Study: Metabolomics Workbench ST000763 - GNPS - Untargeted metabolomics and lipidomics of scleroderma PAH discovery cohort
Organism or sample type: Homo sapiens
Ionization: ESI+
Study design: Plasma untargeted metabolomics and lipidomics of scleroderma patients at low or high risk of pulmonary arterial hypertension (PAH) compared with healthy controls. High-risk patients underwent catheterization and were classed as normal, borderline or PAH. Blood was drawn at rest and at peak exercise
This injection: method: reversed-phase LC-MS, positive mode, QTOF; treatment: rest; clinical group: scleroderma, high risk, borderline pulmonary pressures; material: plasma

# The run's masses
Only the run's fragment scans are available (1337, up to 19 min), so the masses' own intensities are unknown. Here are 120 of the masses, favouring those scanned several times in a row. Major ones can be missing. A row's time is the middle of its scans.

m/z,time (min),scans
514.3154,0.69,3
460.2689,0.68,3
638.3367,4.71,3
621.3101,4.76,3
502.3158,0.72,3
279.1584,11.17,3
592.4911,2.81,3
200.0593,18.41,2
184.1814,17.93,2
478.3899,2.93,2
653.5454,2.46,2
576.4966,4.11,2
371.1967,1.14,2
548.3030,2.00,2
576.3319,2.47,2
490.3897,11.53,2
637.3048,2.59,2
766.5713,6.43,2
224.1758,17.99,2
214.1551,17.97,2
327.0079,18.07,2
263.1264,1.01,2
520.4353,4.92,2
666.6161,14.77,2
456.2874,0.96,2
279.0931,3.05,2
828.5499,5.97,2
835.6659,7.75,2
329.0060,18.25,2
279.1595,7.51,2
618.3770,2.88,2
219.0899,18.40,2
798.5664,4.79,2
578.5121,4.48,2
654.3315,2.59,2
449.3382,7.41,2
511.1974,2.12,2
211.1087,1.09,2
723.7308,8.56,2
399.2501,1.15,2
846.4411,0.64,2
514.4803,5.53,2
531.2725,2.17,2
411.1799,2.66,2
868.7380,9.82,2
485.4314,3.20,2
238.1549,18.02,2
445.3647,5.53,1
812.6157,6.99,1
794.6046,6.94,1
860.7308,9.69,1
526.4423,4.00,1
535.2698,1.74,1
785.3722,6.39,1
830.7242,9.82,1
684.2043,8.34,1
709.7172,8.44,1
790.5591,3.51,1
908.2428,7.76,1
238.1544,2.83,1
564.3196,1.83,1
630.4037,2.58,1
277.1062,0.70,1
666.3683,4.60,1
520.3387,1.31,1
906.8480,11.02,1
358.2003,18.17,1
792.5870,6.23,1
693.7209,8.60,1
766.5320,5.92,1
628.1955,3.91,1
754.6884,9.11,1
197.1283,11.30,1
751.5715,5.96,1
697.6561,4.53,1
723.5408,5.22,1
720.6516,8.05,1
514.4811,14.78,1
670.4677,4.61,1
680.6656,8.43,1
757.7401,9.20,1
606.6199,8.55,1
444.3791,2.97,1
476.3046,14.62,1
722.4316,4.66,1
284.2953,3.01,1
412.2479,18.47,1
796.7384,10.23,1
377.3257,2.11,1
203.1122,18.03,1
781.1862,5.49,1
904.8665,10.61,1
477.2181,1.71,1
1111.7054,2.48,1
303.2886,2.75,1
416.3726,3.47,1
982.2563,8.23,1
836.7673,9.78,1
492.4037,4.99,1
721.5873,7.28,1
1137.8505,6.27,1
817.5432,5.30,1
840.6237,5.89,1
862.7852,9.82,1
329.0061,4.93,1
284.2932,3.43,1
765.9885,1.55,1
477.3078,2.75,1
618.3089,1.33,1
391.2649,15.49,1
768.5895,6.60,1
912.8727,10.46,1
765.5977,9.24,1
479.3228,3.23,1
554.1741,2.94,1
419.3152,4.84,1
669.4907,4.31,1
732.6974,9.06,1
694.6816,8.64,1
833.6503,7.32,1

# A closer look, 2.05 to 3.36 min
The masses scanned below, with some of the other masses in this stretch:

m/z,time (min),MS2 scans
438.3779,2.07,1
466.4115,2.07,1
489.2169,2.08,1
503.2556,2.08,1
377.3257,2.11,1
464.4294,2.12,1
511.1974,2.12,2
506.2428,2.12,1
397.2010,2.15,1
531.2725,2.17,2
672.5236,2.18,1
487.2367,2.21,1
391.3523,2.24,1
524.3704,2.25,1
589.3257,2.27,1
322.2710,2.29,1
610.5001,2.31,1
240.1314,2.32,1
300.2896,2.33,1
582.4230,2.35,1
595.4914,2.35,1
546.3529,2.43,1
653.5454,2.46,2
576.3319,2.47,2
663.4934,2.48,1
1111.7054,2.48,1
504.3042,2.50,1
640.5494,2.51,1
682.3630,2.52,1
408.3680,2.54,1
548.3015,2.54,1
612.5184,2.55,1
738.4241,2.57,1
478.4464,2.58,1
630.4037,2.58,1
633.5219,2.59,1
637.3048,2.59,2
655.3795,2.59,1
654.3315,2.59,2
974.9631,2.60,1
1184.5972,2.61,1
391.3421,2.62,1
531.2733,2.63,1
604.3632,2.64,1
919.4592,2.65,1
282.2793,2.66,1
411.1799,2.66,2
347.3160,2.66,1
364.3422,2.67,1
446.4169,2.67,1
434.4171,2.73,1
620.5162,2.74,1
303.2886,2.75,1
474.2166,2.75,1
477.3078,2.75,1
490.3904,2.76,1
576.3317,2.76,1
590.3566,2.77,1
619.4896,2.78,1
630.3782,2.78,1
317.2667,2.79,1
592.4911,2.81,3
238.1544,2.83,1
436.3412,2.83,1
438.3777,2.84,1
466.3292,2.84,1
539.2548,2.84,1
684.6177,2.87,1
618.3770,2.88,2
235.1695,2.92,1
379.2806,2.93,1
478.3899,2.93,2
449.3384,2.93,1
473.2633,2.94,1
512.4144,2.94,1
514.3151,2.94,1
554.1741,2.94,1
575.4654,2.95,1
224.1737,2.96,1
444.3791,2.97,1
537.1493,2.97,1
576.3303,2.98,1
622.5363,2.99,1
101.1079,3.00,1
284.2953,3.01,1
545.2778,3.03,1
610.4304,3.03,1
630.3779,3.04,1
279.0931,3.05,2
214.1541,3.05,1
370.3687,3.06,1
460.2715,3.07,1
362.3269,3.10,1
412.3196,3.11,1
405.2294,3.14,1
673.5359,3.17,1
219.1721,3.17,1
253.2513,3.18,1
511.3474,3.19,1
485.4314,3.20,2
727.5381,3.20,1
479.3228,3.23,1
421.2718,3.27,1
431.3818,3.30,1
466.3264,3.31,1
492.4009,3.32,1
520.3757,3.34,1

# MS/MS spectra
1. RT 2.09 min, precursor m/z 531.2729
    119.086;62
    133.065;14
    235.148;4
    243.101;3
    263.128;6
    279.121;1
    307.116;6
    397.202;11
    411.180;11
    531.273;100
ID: Ion formula probably C33H39O6+. This ion alone may not settle the call.
Peak assignments: 119.086 = C9H11+ | 133.065 = C9H9O+ | 235.148 = C18H19+ | 243.101 = C15H15O3+ | 263.128 = C15H19O4+ | 397.202 = C24H29O5+ | 411.180 = C24H27O6+ | 531.273 = precursor

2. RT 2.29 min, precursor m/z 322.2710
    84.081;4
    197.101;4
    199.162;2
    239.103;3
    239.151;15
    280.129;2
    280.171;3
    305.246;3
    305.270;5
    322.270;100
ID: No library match. Formula: undetermined. Mass differences fit NH3 to 305.246. Fragments with one fitting formula: 84.081 C5H10N+. Possible markers: 84.081 (lysine or pipecolate immonium).

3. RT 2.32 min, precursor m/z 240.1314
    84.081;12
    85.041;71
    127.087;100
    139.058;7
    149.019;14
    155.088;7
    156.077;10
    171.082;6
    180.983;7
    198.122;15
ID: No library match. Formula: undetermined. Mass differences fit C2H2O to 198.122. Fragments with one fitting formula: 127.087 C6H11N2O+, 84.081 C5H10N+.

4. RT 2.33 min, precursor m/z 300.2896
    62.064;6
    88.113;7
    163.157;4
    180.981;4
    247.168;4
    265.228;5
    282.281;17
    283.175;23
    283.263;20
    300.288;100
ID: Tentatively Palmitoylethanolamide, CCCCCCCCCCCCCCCC(=O)NCCO or a related isomer (C18H37NO2, [M+H]+).

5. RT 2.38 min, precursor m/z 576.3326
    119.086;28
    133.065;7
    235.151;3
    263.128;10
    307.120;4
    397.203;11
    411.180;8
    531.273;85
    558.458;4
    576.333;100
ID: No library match. Tentative formulas, best first: C35H46NO6+, score 0.28. Fragments with one fitting formula: 119.086 C9H11+.

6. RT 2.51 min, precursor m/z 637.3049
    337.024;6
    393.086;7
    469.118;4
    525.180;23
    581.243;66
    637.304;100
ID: Ion formula probably C33H51O8P2+. This ion alone may not settle the call.
Peak assignments: 337.024 = C11H15O8P2+ | 393.086 = C15H23O8P2+ | 469.118 = C21H27O8P2+ | 525.180 = C25H35O8P2+ | 581.243 = C29H43O8P2+ loss of C4H8 | 637.304 = precursor

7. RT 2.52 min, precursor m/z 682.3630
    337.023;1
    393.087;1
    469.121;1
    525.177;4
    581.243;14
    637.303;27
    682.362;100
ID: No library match. Tentative formulas, best first: C35H56NO10S+, score 0.14.

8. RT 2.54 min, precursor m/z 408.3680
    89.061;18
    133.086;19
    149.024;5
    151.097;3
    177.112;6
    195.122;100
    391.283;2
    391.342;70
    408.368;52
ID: Tentatively 2-[2-[2-(2-tetradecoxyethoxy)ethoxy]ethoxy]ethanol, CCCCCCCCCCCCCCOCCOCCOCCOCCO or a related isomer (C22H46O5, [M+NH4]+). Class: Organooxygen compounds.
Peak assignments: 195.122 = C8H19O5+ | 391.342 = C22H47O5+ loss of NH3 | 408.368 = precursor

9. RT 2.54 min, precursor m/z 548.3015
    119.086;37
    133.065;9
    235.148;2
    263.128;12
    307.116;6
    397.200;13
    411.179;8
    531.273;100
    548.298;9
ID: Likely formula C33H38O6 ([M+NH4]+, ion C33H42NO6+).
Peak assignments: 119.086 = C9H11+ | 133.065 = C9H9O+ | 263.128 = C15H19O4+ | 307.116 = C16H19O6+ | 397.200 = C24H29O5+ | 411.179 = C24H27O6+ | 531.273 = C33H39O6+ loss of NH3 | 548.298 = precursor

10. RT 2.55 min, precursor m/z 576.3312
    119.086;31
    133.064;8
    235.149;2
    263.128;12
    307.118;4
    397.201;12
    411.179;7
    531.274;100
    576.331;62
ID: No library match. Tentative formulas, best first: C35H46NO6+, score 0.27; C28H51NO9P+, score 0.16. Mass differences fit C2H7N to 531.274. Fragments with one fitting formula: 119.086 C9H11+.

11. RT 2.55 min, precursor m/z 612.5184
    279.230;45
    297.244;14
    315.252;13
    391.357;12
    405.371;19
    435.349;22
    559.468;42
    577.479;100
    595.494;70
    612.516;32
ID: Ion formula probably C36H70NO6+. This ion alone may not settle the call.

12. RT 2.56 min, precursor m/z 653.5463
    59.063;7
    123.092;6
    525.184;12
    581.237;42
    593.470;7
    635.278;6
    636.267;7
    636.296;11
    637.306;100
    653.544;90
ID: Ion formula probably C38H73N2O6+. This ion alone may not settle the call. Much of the strong signal is not assigned to this ion.

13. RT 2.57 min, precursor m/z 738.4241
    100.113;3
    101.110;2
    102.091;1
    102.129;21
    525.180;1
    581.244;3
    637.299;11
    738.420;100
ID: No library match. Tentative formulas, best first: C35H64NO15+, score 0.20. Fragments with one fitting formula: 102.129 C6H16N+, 100.113 C6H14N+.

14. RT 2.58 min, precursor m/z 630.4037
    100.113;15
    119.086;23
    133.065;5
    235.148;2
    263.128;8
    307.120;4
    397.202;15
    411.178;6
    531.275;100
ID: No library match. Formula: undetermined. Fragments with one fitting formula: 119.086 C9H11+, 100.113 C6H14N+.

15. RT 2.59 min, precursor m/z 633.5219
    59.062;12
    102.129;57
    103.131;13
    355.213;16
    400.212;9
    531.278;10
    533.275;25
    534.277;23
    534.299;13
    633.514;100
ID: Ion formula probably C38H69N2O5+. This ion alone may not settle the call.

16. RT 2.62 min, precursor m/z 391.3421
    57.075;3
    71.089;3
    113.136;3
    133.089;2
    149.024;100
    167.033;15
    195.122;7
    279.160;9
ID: Elutes with scan 8, and the two masses fit one molecule, C22H46O5, as [M+NH4]+ there and [M+H]+ here. That would make the ion C22H47O5+.

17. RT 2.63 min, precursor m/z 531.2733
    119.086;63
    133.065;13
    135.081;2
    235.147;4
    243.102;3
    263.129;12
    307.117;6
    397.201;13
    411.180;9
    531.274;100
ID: Elutes with scan 9, and the two masses fit one molecule, C33H38O6, as [M+NH4]+ there and [M+H]+ here. That would make the ion C33H39O6+.
Peak assignments: 119.086 = C9H11+ | 133.065 = C9H9O+ | 243.102 = C15H15O3+ | 263.129 = C15H19O4+ | 307.117 = C16H19O6+ | 397.201 = C24H29O5+ | 411.180 = C24H27O6+ | 531.274 = precursor

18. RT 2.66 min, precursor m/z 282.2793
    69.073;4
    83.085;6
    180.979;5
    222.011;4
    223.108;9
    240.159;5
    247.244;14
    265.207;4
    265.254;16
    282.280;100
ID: Probably FA 18:1 amide, C18H35NO, as [M+H]+.

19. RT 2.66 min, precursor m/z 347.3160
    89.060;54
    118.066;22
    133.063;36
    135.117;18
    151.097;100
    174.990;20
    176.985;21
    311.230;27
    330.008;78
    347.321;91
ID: Ion formula C20H43O4+; adduct and structure open. A better scan would help confirm this.

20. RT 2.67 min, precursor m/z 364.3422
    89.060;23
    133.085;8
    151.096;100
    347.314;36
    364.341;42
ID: [M+NH4]+ of C20H42O4; probably 2-[2-(2-tetradecoxyethoxy)ethoxy]ethanol, CCCCCCCCCCCCCCOCCOCCOCCO or a near isomer. Class: Organooxygen compounds.
Peak assignments: 151.096 = C6H15O4+ | 347.314 = C20H43O4+ loss of NH3 | 364.341 = precursor

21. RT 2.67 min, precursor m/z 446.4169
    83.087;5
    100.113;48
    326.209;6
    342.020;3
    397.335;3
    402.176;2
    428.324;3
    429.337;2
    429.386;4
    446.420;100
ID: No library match. Tentative formulas, best first: C26H56NO4+, score 0.29. Fragments with one fitting formula: 100.113 C6H14N+, 83.087 C6H11+.

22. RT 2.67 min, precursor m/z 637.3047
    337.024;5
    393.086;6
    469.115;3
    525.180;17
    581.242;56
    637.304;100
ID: Ion formula probably C33H51O8P2+. This ion alone may not settle the call.
Peak assignments: 393.086 = C15H23O8P2+ | 525.180 = C25H35O8P2+ | 581.242 = C29H43O8P2+ loss of C4H8 | 637.304 = precursor

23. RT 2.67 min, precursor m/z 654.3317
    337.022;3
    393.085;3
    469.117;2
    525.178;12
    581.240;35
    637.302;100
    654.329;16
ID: Ion formula probably C33H54NO8P2+.

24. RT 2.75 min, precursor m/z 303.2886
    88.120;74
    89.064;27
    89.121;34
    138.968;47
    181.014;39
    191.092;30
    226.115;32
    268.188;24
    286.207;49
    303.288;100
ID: Ion formula probably C18H39O3+. This ion alone may not settle the call.

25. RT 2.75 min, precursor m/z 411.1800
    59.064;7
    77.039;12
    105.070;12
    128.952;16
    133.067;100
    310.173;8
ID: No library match. Formula: undetermined. Fragments with one fitting formula: 105.070 C8H9+, 77.039 C6H5+.

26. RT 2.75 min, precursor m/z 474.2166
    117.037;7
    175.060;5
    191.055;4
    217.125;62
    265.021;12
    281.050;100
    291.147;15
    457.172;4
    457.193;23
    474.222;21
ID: Likely siloxane background ion.

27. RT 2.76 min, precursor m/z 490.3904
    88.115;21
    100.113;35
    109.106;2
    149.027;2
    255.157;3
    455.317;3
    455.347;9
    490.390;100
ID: Ion formula probably C30H52NO4+. A better scan would help confirm this.
Peak assignments: 100.113 = C6H14N+ | 490.390 = precursor

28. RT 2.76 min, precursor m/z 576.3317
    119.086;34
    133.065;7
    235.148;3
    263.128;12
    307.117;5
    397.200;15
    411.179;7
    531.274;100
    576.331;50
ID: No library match. Tentative formulas, best first: C35H46NO6+, score 0.25. Mass differences fit C2H7N to 531.274. Fragments with one fitting formula: 119.086 C9H11+.

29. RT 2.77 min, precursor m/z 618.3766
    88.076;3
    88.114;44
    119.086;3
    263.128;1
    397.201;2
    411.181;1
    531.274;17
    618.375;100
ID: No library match. Formula: undetermined. Fragments with one fitting formula: 119.086 C9H11+, 88.076 C4H10NO+.

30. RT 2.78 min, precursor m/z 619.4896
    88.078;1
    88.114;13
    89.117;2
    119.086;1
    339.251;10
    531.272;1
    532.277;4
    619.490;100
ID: Ion formula probably C36H68NaO6+. This ion alone may not settle the call.

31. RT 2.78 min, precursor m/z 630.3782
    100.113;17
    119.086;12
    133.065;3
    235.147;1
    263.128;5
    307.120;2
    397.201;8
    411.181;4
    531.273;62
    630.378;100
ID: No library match. Tentative formulas, best first: C39H52NO6+, score 0.27; C32H57NO9P+, score 0.23. Fragments with one fitting formula: 119.086 C9H11+, 100.113 C6H14N+.

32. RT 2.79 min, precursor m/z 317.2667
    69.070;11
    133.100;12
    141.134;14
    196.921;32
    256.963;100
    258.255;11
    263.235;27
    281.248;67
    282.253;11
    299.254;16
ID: Ion formula C18H37O4+; adduct and structure open. A better scan would help confirm this.

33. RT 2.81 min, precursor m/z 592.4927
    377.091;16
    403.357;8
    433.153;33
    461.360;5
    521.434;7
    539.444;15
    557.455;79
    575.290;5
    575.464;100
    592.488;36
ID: Likely formula C36H62O5 ([M+NH4]+, ion C36H66NO5+).
Peak assignments: 403.357 = C27H47O2+ | 521.434 = C36H57O2+ | 539.444 = C36H59O3+ loss of 2 H2O + NH3 | 557.455 = C36H61O4+ loss of H2O + NH3 | 575.464 = C36H63O5+ loss of NH3 | 592.488 = precursor

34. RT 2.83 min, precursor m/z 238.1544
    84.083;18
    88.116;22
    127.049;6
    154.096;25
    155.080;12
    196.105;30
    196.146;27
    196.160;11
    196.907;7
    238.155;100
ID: Ion formula probably C12H20N3O2+. A better scan would help confirm this.

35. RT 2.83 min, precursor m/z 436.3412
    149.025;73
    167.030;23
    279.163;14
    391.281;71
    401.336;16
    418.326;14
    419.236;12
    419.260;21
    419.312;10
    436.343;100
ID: Ion formula probably C26H46NO4+. A better scan would help confirm this.

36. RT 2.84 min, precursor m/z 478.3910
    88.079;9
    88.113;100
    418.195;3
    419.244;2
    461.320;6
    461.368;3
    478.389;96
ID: Ion formula C29H52NO4+; adduct and structure open. A better scan would help confirm this.
Peak assignments: 88.113 = C5H14N+ | 478.389 = precursor

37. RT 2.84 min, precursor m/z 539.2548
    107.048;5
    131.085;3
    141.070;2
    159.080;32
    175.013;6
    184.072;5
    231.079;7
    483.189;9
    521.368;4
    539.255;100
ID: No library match. Formula: undetermined. Fragments with one fitting formula: 141.070 C11H9+, 131.085 C10H11+.

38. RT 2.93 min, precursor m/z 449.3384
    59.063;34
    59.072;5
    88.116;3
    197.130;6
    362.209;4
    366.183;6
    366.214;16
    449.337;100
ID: Ion formula probably C26H45N2O4+. This ion alone may not settle the call.

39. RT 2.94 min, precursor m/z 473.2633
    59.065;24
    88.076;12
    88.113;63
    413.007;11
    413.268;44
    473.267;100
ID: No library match. Formula: undetermined. Fragments with one fitting formula: 88.113 C5H14N+, 88.076 C4H10NO+.

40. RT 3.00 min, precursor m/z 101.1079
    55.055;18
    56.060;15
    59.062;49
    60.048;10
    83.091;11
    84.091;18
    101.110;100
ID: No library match. Formula: undetermined. Mass differences fit C3H6 to 59.062. Fragments with one fitting formula: 55.055 C4H7+.

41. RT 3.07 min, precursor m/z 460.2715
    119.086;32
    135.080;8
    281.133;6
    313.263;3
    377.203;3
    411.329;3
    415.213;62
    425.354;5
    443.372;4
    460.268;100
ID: Ion formula probably C26H38NO6+.
Peak assignments: 119.086 = C9H11+ | 135.080 = C9H11O+ | 415.213 = C24H31O6+ loss of C2H7N | 460.268 = precursor

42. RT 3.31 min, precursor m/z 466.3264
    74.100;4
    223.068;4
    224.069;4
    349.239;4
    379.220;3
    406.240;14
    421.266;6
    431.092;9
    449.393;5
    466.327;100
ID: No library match. Formula: undetermined.

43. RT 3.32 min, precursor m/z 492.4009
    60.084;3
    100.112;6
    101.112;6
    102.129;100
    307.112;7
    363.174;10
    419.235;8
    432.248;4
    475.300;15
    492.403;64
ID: Ion formula C28H55NNaO4+; adduct and structure open. This ion alone may not settle the call.
Peak assignments: 100.112 = C6H14N+ | 102.129 = C6H16N+ | 492.403 = precursor

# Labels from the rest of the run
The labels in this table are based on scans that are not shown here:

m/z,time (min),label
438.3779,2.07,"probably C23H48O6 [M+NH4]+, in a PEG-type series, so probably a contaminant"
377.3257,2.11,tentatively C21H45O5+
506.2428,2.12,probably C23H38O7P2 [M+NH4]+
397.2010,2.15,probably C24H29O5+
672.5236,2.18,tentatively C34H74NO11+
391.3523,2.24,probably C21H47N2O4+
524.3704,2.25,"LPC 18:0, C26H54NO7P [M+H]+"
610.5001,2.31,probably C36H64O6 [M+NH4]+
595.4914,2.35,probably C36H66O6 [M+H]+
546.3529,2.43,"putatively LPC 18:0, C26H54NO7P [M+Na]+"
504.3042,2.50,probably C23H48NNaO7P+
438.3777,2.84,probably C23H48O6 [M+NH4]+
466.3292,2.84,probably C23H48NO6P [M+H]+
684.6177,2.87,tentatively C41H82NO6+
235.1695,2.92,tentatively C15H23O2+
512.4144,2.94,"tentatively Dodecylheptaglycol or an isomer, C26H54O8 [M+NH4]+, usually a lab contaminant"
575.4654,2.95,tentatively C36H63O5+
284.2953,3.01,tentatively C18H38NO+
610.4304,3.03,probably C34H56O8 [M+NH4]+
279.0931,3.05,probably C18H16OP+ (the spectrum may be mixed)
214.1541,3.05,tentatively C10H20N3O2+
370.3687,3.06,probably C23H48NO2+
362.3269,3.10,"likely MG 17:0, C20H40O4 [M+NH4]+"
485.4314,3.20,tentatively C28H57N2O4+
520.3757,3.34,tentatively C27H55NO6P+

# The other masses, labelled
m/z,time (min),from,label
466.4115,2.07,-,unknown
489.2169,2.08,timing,probably [M+H]+ of the molecule that gives 506.2428 (C23H38O7P2)
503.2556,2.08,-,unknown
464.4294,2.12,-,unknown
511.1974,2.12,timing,probably [M+Na]+ of the molecule that gives 506.2428 (C23H38O7P2)
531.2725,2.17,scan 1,tentatively C33H39O6+
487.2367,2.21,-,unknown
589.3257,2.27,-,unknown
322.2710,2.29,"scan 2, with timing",probably [M+Na]+ of the molecule that gives 300.2896 (tentatively Palmitoylethanolamide or an isomer)
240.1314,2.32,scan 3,unknown
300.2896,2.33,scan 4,"tentatively Palmitoylethanolamide or an isomer, C18H37NO2 [M+H]+"
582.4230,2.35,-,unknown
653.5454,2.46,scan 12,tentatively C38H73N2O6+ (the spectrum may be mixed)
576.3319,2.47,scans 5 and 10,unknown
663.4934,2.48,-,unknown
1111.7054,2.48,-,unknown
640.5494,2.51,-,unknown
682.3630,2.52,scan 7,unknown
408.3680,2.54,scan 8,"tentatively 2-[2-[2-(2-tetradecoxyethoxy)ethoxy]ethoxy]ethanol or an isomer, C22H46O5 [M+NH4]+, usually a lab contaminant"
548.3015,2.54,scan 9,probably C33H38O6 [M+NH4]+
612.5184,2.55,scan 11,tentatively C36H70NO6+
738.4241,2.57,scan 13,unknown
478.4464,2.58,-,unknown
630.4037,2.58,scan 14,unknown
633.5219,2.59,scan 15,tentatively C38H69N2O5+
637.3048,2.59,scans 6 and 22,tentatively C33H51O8P2+
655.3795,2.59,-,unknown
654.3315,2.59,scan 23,tentatively C33H54NO8P2+
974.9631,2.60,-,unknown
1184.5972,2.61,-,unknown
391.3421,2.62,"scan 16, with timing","probably [M+H]+ of the molecule that gives 408.3680 (C22H46O5), usually a lab contaminant"
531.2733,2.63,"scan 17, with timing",probably [M+H]+ of the molecule that gives 548.3015 (C33H38O6)
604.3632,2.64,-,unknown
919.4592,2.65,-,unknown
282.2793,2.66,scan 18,"likely FA 18:1 amide, C18H35NO [M+H]+, usually a lab contaminant"
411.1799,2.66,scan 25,unknown
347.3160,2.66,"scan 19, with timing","probably [M+H]+ of the molecule that gives 364.3422 (likely 2-[2-(2-tetradecoxyethoxy)ethoxy]ethanol or an isomer), usually a lab contaminant"
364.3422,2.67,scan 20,"likely 2-[2-(2-tetradecoxyethoxy)ethoxy]ethanol or an isomer, C20H42O4 [M+NH4]+, usually a lab contaminant"
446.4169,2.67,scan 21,unknown
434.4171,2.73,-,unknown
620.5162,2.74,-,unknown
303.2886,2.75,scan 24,tentatively C18H39O3+
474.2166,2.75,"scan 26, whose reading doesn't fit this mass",unknown
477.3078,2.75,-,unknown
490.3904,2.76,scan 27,tentatively C30H52NO4+
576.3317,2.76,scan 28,unknown
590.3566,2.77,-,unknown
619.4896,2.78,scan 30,tentatively C36H68NaO6+
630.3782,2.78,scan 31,unknown
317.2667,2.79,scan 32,probably C18H37O4+
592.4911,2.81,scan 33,probably C36H62O5 [M+NH4]+
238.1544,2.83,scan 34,tentatively C12H20N3O2+
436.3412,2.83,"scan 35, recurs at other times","tentatively C26H46NO4+ (perhaps background, or a peak's tail)"
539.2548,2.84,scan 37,unknown
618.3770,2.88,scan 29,unknown
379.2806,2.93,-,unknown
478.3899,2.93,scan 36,probably C29H52NO4+
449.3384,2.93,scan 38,tentatively C26H45N2O4+
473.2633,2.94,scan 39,unknown
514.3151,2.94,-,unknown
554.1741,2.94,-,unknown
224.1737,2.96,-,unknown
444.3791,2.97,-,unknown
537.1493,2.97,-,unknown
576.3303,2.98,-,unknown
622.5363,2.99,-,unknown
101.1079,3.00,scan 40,unknown
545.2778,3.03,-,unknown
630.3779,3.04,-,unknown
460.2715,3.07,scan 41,tentatively C26H38NO6+
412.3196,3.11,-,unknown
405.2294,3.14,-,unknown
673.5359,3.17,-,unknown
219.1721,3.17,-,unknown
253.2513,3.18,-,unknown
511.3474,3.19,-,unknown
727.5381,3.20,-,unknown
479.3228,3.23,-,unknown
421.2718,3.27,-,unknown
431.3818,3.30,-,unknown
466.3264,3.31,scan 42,unknown
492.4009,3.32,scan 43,probably C28H55NNaO4+

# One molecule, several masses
- At 2.12 min, 3 masses probably come from one molecule, C23H38O7P2: 506.2428 [M+NH4]+, 489.2169 [M+H]+ and 511.1974 [M+Na]+.
- At 2.33 min, 2 masses probably come from one molecule, tentatively Palmitoylethanolamide or an isomer (C18H37NO2): 300.2896 [M+H]+ and 322.2710 [M+Na]+.
- At 2.54 min, 2 masses probably come from one molecule, tentatively 2-[2-[2-(2-tetradecoxyethoxy)ethoxy]ethoxy]ethanol or an isomer (C22H46O5), usually a lab contaminant: 408.3680 [M+NH4]+ and 391.3421 [M+H]+.
- At 2.54 min, 2 masses probably come from one molecule, C33H38O6: 548.3015 [M+NH4]+ and 531.2733 [M+H]+.
- At 2.67 min, 2 masses probably come from one molecule, likely 2-[2-(2-tetradecoxyethoxy)ethoxy]ethanol or an isomer (C20H42O4), usually a lab contaminant: 364.3422 [M+NH4]+ and 347.3160 [M+H]+.